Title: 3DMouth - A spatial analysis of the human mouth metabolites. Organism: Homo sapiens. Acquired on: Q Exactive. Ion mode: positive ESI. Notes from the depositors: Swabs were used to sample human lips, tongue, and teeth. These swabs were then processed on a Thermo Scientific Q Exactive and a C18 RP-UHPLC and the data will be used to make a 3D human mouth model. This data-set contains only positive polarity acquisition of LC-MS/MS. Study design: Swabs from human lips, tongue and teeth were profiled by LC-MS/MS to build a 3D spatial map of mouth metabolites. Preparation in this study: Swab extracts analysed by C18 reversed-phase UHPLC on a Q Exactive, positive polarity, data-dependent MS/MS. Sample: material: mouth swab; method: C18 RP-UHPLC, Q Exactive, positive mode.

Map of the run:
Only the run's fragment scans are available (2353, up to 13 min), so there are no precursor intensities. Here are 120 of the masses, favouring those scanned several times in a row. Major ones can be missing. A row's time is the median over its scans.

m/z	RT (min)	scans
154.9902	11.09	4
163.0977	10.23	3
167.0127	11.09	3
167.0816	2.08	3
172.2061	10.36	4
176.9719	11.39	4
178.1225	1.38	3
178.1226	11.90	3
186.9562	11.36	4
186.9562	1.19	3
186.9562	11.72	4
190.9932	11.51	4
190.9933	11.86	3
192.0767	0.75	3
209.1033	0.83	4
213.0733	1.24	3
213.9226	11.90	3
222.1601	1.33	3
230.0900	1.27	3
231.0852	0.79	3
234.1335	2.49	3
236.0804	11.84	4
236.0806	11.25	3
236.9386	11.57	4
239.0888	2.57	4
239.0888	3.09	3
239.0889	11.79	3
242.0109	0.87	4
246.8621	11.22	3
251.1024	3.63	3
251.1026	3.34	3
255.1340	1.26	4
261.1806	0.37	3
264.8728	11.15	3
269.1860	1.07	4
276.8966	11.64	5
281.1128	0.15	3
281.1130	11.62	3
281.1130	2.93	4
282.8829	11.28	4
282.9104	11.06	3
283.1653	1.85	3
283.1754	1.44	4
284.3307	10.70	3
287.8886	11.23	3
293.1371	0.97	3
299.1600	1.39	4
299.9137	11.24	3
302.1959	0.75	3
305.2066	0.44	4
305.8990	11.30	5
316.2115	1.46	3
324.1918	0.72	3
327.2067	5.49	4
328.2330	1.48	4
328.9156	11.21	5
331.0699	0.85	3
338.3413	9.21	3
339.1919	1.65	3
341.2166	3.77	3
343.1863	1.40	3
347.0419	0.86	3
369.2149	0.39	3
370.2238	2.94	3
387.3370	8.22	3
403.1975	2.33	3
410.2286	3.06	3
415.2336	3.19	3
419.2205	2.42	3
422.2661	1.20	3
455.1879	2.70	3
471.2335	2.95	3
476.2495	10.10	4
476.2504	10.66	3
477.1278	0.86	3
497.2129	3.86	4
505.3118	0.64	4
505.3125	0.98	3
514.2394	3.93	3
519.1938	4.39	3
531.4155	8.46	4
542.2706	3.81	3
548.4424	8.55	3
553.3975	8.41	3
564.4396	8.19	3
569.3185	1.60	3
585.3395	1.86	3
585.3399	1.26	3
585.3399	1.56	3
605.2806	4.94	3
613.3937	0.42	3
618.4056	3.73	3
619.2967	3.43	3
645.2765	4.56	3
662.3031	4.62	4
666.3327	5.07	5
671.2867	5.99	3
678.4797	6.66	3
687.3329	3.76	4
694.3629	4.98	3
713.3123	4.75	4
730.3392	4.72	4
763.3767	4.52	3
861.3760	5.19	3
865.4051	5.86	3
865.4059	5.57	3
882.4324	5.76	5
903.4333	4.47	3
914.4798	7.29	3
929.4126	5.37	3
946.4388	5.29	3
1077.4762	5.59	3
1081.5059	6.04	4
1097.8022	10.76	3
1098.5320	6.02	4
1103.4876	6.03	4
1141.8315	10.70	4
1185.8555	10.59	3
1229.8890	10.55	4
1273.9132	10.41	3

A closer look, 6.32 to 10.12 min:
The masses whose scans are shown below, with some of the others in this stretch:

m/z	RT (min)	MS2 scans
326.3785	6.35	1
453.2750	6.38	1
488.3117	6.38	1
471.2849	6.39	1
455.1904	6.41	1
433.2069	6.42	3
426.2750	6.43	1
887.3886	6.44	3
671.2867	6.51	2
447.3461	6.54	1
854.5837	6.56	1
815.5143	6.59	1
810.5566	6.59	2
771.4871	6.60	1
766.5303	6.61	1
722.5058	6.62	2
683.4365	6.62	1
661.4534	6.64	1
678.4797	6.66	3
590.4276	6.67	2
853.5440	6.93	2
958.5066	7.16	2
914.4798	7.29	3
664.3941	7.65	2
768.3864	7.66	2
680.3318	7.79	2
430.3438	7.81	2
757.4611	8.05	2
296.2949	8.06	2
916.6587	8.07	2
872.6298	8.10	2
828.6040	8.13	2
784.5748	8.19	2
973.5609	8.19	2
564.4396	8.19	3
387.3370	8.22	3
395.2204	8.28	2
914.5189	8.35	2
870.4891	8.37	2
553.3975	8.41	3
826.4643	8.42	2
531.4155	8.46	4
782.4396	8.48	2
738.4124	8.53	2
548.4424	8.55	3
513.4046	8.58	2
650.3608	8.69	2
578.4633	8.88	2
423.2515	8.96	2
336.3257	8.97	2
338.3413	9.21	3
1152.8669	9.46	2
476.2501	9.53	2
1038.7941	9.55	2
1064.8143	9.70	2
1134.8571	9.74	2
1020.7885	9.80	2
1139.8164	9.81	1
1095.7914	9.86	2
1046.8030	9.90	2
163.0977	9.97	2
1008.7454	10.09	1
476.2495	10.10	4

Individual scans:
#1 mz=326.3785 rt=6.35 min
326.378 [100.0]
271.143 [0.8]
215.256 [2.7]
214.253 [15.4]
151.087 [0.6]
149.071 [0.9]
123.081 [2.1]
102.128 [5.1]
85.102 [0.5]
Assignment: Best ion formula, uncertain: C22H48N+.
Assigned peaks:
- 102.128 C6H16N+
- 214.253 C14H32N+
- 326.378 precursor

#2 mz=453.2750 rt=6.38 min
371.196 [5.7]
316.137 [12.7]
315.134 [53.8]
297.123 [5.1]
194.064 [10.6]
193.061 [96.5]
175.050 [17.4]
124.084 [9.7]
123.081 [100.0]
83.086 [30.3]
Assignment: Best ion formula, uncertain: C27H37N2O4+.
Assigned peaks:
- 83.086 C6H11+
- 123.081 C8H11O+
- 175.050 C9H7N2O2+
- 193.061 C9H9N2O3+
- 297.123 C17H17N2O3+
- 315.134 C17H19N2O4+
- 371.196 C21H27N2O4+

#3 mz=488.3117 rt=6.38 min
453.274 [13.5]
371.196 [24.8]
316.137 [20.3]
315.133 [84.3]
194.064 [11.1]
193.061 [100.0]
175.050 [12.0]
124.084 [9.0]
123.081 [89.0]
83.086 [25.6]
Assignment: Likely formula C27H38N2O5 ([M+NH4]+, ion C27H42N3O5+).
Assigned peaks:
- 83.086 C6H11+
- 123.081 C8H11O+
- 175.050 C9H7N2O2+
- 193.061 C9H9N2O3+
- 315.133 C17H19N2O4+
- 371.196 C21H27N2O4+
- 453.274 C27H37N2O4+

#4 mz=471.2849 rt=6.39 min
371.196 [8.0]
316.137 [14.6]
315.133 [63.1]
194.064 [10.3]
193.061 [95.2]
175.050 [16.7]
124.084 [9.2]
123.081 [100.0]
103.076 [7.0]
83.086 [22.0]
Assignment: Appears at about the same time as scan 3, and the two masses fit one molecule, C27H38N2O5, as [M+NH4]+ there and [M+H]+ here. So this ion is probably C27H39N2O5+.
Assigned peaks:
- 83.086 C6H11+
- 103.076 C5H11O2+
- 123.081 C8H11O+
- 175.050 C9H7N2O2+
- 193.061 C9H9N2O3+
- 315.133 C17H19N2O4+
- 371.196 C21H27N2O4+

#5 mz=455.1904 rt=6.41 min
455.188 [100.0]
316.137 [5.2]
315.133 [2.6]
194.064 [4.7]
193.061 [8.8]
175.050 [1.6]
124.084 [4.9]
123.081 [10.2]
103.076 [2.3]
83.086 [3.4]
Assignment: Composition C20H32NaO10+; not identified further. This ion alone may not settle the call.

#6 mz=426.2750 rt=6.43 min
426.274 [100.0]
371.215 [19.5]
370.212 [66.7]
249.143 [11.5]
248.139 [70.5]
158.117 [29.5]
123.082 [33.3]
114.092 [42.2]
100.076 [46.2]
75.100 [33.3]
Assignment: Best ion formula, uncertain: C25H36N3O3+.
Assigned peaks:
- 100.076 C5H10NO+
- 114.092 C6H12NO+
- 123.082 C8H11O+
- 158.117 C8H16NO2+
- 248.139 C13H18N3O2+
- 370.212 C21H28N3O3+
- 426.274 precursor

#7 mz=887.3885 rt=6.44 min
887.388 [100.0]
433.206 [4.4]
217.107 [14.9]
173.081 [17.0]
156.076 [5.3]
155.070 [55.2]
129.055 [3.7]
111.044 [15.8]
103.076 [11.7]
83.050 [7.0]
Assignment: Likely formula C40H64O20 ([M+Na]+, ion C40H64NaO20+). This ion alone may not settle the call.
Assigned peaks:
- 83.050 C5H7O+
- 103.076 C5H11O2+
- 111.044 C6H7O2+
- 129.055 C6H9O3+
- 887.388 precursor

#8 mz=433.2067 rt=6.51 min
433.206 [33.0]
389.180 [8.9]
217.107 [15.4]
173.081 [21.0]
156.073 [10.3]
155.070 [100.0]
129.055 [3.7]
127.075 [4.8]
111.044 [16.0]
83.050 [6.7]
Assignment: [M+H]+ of C20H32O10; best candidate, uncertain: 1,4,7,14,17,20-hexaoxacyclohexacosane-8,13,21,26-tetrone, O=C1CCCCC(=O)OCCOCCOC(=O)CCCCC(=O)OCCOCCO1. Class: Carboxylic acids and derivatives.
Candidates for C20H32O10 [M+H]+, with the chance of each:
- 0.67 1,4,7,14,17,20-hexaoxacyclohexacosane-8,13,21,26-tetrone, O=C1CCCCC(=O)OCCOCCOC(=O)CCCCC(=O)OCCOCCO1
- 0.33 other
Assigned peaks:
- 83.050 C5H7O+
- 111.044 C6H7O2+
- 127.075 C7H11O2+
- 217.107 C10H17O5+
- 389.180 C18H29O9+
- 433.206 precursor

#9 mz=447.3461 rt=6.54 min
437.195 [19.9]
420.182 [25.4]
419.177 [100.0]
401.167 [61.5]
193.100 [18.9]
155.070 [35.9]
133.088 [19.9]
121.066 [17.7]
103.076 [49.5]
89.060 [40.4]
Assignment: Best ion formula, uncertain: C26H48NaO4+. This ion alone may not settle the call. Much of the strong signal is not assigned to this ion.

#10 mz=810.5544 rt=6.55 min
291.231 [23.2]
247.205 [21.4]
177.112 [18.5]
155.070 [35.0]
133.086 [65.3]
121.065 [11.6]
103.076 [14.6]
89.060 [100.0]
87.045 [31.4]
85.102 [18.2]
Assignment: [M+NH4]+ of C41H76O14; a weak lead is CCCCCCCCCc1ccc(OCCOCCOCCOCCOCCOCCOCCOCCOCCOCCOCCOCCOCCO)cc1 or something close to it.
Candidates for C41H76O14 [M+NH4]+, with the chance of each:
- 0.10 CCCCCCCCCc1ccc(OCCOCCOCCOCCOCCOCCOCCOCCOCCOCCOCCOCCOCCO)cc1
- 0.03 CCCCCCC(C)(C)c1ccc(OCCOCCOCCOCCOCCOCCOCCOCCOCCOCCOCCOCCOCCO)cc1
- 0.87 other
Assigned peaks:
- 85.102 C6H13+
- 87.045 C4H7O2+
- 89.060 C4H9O2+
- 103.076 C5H11O2+
- 121.065 C8H9O+
- 133.086 C6H13O3+
- 177.112 C8H17O4+
- 247.205 C17H27O+
- 291.231 C19H31O2+

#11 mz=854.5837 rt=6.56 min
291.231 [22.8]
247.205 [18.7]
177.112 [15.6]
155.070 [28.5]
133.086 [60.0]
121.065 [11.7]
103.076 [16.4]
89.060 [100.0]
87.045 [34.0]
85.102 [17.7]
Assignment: [M+NH4]+ of C43H80O15; a weak lead is CCCCCCCCCc1ccc(OCCOCCOCCOCCOCCOCCOCCOCCOCCOCCOCCOCCOCCOCCO)cc1 or something close to it.
Assigned peaks:
- 85.102 C6H13+
- 87.045 C4H7O2+
- 89.060 C4H9O2+
- 103.076 C5H11O2+
- 121.065 C8H9O+
- 133.086 C6H13O3+
- 177.112 C8H17O4+
- 247.205 C17H27O+
- 291.231 C19H31O2+

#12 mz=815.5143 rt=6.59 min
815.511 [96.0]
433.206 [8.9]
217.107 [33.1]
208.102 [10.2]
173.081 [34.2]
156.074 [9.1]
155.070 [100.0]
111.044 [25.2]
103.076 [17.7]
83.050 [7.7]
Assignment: Elutes with scan 10, and together they fit one molecule, C41H76O14, as [M+NH4]+ there and [M+Na]+ here. So this ion is probably C41H76NaO14+.
Assigned peaks:
- 83.050 C5H7O+
- 103.076 C5H11O2+
- 111.044 C6H7O2+
- 815.511 precursor

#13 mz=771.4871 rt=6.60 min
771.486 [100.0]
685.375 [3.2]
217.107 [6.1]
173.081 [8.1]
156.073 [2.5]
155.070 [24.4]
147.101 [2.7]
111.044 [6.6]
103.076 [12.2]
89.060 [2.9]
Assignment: Likely formula C39H72O13 ([M+Na]+, ion C39H72NaO13+). This ion alone may not settle the call.
Assigned peaks:
- 89.060 C4H9O2+
- 103.076 C5H11O2+
- 111.044 C6H7O2+
- 147.101 C7H15O3+
- 685.375 C33H58NaO13+
- 771.486 precursor

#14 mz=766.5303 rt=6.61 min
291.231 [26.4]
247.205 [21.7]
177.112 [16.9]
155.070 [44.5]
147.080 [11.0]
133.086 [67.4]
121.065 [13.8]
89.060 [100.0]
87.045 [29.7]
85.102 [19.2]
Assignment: Elutes with scan 13, and the two masses fit one molecule, C39H72O13, as [M+Na]+ there and [M+NH4]+ here. [M+NH4]+ of C39H72O13; a weak lead is CCCCCCCCCc1ccc(OCCOCCOCCOCCOCCOCCOCCOCCOCCOCCOCCOCCO)cc1 or something close to it.
Candidates for C39H72O13 [M+NH4]+, with the chance of each:
- 0.33 CCCCCCCCCc1ccc(OCCOCCOCCOCCOCCOCCOCCOCCOCCOCCOCCOCCO)cc1
- 0.04 CCCCCCC(C)(C)c1ccc(OCCOCCOCCOCCOCCOCCOCCOCCOCCOCCOCCOCCO)cc1
- 0.63 other
Assigned peaks:
- 85.102 C6H13+
- 87.045 C4H7O2+
- 89.060 C4H9O2+
- 121.065 C8H9O+
- 133.086 C6H13O3+
- 147.080 C10H11O+
- 177.112 C8H17O4+
- 247.205 C17H27O+
- 291.231 C19H31O2+

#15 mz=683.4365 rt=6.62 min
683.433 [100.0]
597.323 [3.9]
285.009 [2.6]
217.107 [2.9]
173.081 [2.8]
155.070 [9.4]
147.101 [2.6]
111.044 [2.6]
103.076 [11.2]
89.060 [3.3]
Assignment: Small ions: 89.060 C4H9O2+.

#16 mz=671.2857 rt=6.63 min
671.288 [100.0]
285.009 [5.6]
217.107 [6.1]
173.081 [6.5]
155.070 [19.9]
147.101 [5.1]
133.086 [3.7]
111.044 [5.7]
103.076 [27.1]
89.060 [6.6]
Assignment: Likely formula C30H48O15 ([M+Na]+, ion C30H48NaO15+). This ion alone may not settle the call.
Assigned peaks:
- 89.060 C4H9O2+
- 103.076 C5H11O2+
- 111.044 C6H7O2+
- 133.086 C6H13O3+
- 147.101 C7H15O3+
- 671.288 precursor

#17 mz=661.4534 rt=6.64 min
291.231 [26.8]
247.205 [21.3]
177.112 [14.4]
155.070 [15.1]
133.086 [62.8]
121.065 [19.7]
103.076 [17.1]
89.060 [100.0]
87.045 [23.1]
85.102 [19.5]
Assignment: [M+H]+ of C35H64O11; a weak lead is CCCCCCCCCc1ccc(OCCOCCOCCOCCOCCOCCOCCOCCOCCOCCO)cc1 or something close to it. Class: Phenol ethers.
Candidates for C35H64O11 [M+H]+, with the chance of each:
- 0.28 CCCCCCCCCc1ccc(OCCOCCOCCOCCOCCOCCOCCOCCOCCOCCO)cc1
- 0.07 CC(C)C(C)CC(C)(C)c1ccc(OCCOCCOCCOCCOCCOCCOCCOCCOCCOCCO)cc1
- 0.03 CCCCCCC(C)(C)c1ccc(OCCOCCOCCOCCOCCOCCOCCOCCOCCOCCO)cc1
- 0.03 CCC(C)CCC(CC)c1ccc(OCCOCCOCCOCCOCCOCCOCCOCCOCCOCCO)cc1
- 0.03 CC(C)CCCCCCc1ccc(OCCOCCOCCOCCOCCOCCOCCOCCOCCOCCO)cc1
- 0.56 other
Assigned peaks:
- 85.102 C6H13+
- 87.045 C4H7O2+
- 89.060 C4H9O2+
- 103.076 C5H11O2+
- 121.065 C8H9O+
- 133.086 C6H13O3+
- 177.112 C8H17O4+
- 247.205 C17H27O+
- 291.231 C19H31O2+

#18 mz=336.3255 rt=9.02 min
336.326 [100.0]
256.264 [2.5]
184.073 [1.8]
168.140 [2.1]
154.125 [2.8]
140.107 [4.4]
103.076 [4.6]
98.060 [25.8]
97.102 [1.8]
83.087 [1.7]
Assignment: Likely formula C22H41NO ([M+H]+, ion C22H42NO+). Class: Pyrrolidines.
Assigned peaks:
- 83.087 C6H11+
- 97.102 C7H13+
- 98.060 C5H8NO+
- 140.107 C8H14NO+
- 154.125 C9H16NO+
- 168.140 C10H18NO+
- 256.264 C16H34NO+
- 336.326 precursor

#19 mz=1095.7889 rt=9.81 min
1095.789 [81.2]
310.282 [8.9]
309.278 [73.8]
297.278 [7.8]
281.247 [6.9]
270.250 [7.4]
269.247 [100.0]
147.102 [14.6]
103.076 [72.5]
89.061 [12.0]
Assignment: Small ions: 89.061 C4H9O2+.

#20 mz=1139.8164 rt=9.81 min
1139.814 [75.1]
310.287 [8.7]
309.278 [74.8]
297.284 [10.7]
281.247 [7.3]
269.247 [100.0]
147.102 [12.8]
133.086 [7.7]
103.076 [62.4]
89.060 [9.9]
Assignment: Small ions: 89.060 C4H9O2+.

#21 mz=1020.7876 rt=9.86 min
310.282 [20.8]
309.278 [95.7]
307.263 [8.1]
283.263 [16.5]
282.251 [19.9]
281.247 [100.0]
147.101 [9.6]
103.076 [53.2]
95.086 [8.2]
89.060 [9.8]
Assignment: Small ions: 89.060 C4H9O2+.

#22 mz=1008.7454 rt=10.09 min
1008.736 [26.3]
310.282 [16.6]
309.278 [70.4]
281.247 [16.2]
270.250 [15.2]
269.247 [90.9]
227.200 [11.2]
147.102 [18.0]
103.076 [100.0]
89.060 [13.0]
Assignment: Small ions: 89.060 C4H9O2+.

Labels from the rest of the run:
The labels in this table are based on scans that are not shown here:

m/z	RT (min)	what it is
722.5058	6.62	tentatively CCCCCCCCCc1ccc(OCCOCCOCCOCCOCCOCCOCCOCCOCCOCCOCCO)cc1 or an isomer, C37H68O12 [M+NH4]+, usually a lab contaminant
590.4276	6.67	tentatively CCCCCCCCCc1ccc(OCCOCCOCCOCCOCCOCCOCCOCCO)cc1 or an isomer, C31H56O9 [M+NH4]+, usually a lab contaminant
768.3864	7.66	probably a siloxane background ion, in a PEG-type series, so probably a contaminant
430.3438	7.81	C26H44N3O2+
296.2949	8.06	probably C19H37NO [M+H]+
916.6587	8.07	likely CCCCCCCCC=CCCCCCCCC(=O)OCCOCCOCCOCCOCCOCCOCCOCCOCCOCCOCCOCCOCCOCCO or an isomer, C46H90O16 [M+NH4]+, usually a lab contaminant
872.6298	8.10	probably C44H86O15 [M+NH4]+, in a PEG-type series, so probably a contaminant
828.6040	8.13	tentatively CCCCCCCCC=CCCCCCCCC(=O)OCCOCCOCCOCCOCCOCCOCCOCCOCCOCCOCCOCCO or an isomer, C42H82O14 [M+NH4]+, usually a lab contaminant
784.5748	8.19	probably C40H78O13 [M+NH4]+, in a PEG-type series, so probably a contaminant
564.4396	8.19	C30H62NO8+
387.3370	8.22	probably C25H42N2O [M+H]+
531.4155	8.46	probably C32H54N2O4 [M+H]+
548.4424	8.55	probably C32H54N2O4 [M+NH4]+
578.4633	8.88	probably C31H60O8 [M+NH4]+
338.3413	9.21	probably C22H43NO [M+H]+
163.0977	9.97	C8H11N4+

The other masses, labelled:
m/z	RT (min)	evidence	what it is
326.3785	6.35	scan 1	tentatively C22H48N+
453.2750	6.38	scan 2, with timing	probably [M+H-H2O]+ of the molecule that gives 488.3117 (C27H38N2O5)
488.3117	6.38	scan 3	probably C27H38N2O5 [M+NH4]+
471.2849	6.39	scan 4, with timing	probably [M+H]+ of the molecule that gives 488.3117 (C27H38N2O5)
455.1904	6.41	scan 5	probably C20H32NaO10+
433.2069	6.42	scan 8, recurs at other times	tentatively 1,4,7,14,17,20-hexaoxacyclohexacosane-8,13,21,26-tetrone, C20H32O10 [M+H]+, usually a lab contaminant (perhaps background, or a peak's tail)
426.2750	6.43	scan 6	tentatively C25H36N3O3+
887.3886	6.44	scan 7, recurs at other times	probably C40H64O20 [M+Na]+ (perhaps background, or a peak's tail)
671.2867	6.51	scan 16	probably C30H48O15 [M+Na]+
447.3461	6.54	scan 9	tentatively C26H48NaO4+ (the spectrum may be mixed)
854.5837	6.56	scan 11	tentatively CCCCCCCCCc1ccc(OCCOCCOCCOCCOCCOCCOCCOCCOCCOCCOCCOCCOCCOCCO)cc1 or an isomer, C43H80O15 [M+NH4]+, usually a lab contaminant
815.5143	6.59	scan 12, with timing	probably [M+Na]+ of the molecule that gives 810.5566 (C41H76O14), usually a lab contaminant
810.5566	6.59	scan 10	tentatively CCCCCCCCCc1ccc(OCCOCCOCCOCCOCCOCCOCCOCCOCCOCCOCCOCCOCCO)cc1 or an isomer, C41H76O14 [M+NH4]+, usually a lab contaminant
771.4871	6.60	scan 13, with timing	probably [M+Na]+ of the molecule that gives 766.5303 (C39H72O13), usually a lab contaminant
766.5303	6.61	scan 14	tentatively CCCCCCCCCc1ccc(OCCOCCOCCOCCOCCOCCOCCOCCOCCOCCOCCOCCO)cc1 or an isomer, C39H72O13 [M+NH4]+, usually a lab contaminant
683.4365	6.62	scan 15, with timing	probably [M+Na]+ of the molecule that gives 661.4534 (C35H64O11), usually a lab contaminant
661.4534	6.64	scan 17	tentatively CCCCCCCCCc1ccc(OCCOCCOCCOCCOCCOCCOCCOCCOCCOCCO)cc1 or an isomer, C35H64O11 [M+H]+, usually a lab contaminant
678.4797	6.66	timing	probably [M+NH4]+ of the molecule that gives 661.4534 (C35H64O11), usually a lab contaminant
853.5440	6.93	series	likely an ethoxylated polymer, one of a series with steps of C2H4O
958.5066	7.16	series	likely an ethoxylated polymer, one of a series with steps of C2H4O
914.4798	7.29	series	likely an ethoxylated polymer, one of a series with steps of C2H4O
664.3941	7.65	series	likely an ethoxylated polymer, one of a series with steps of C2H4O
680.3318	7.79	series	likely an ethoxylated polymer, one of a series with steps of C2H4O
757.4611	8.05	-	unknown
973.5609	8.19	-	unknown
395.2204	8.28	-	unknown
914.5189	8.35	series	likely an ethoxylated polymer, one of a series with steps of C2H4O
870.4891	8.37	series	likely an ethoxylated polymer, one of a series with steps of C2H4O
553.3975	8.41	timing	probably [M+Na]+ of the molecule that gives 531.4155 (C32H54N2O4)
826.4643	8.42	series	likely an ethoxylated polymer, one of a series with steps of C2H4O
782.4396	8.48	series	likely an ethoxylated polymer, one of a series with steps of C2H4O
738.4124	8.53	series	likely an ethoxylated polymer, one of a series with steps of C2H4O
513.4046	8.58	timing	probably [M+H-H2O]+ of the molecule that gives 548.4424 (C32H54N2O4)
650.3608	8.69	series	likely an ethoxylated polymer, one of a series with steps of C2H4O
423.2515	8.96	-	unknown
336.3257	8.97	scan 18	probably C22H41NO [M+H]+
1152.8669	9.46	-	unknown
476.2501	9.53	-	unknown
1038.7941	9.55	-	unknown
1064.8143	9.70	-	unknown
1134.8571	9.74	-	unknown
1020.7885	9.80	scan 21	unknown
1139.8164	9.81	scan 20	unknown
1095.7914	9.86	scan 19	unknown
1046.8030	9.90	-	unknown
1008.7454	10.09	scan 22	unknown
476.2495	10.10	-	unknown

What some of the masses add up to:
- At 6.38 min, 3 masses probably come from one molecule, C27H38N2O5: 488.3117 [M+NH4]+, 471.2849 [M+H]+ and 453.2750 [M+H-H2O]+.
- At 6.59 min, 2 masses probably come from one molecule, tentatively CCCCCCCCCc1ccc(OCCOCCOCCOCCOCCOCCOCCOCCOCCOCCOCCOCCOCCO)cc1 or an isomer (C41H76O14), usually a lab contaminant: 810.5566 [M+NH4]+ and 815.5143 [M+Na]+.
- At 6.61 min, 2 masses probably come from one molecule, tentatively CCCCCCCCCc1ccc(OCCOCCOCCOCCOCCOCCOCCOCCOCCOCCOCCOCCO)cc1 or an isomer (C39H72O13), usually a lab contaminant: 766.5303 [M+NH4]+ and 771.4871 [M+Na]+.
- At 6.64 min, 3 masses probably come from one molecule, tentatively CCCCCCCCCc1ccc(OCCOCCOCCOCCOCCOCCOCCOCCOCCOCCO)cc1 or an isomer (C35H64O11), usually a lab contaminant: 661.4534 [M+H]+, 683.4365 [M+Na]+ and 678.4797 [M+NH4]+.
- At 8.46 min, 2 masses probably come from one molecule, C32H54N2O4: 531.4155 [M+H]+ and 553.3975 [M+Na]+.
- At 8.55 min, 2 masses probably come from one molecule, C32H54N2O4: 548.4424 [M+NH4]+ and 513.4046 [M+H-H2O]+.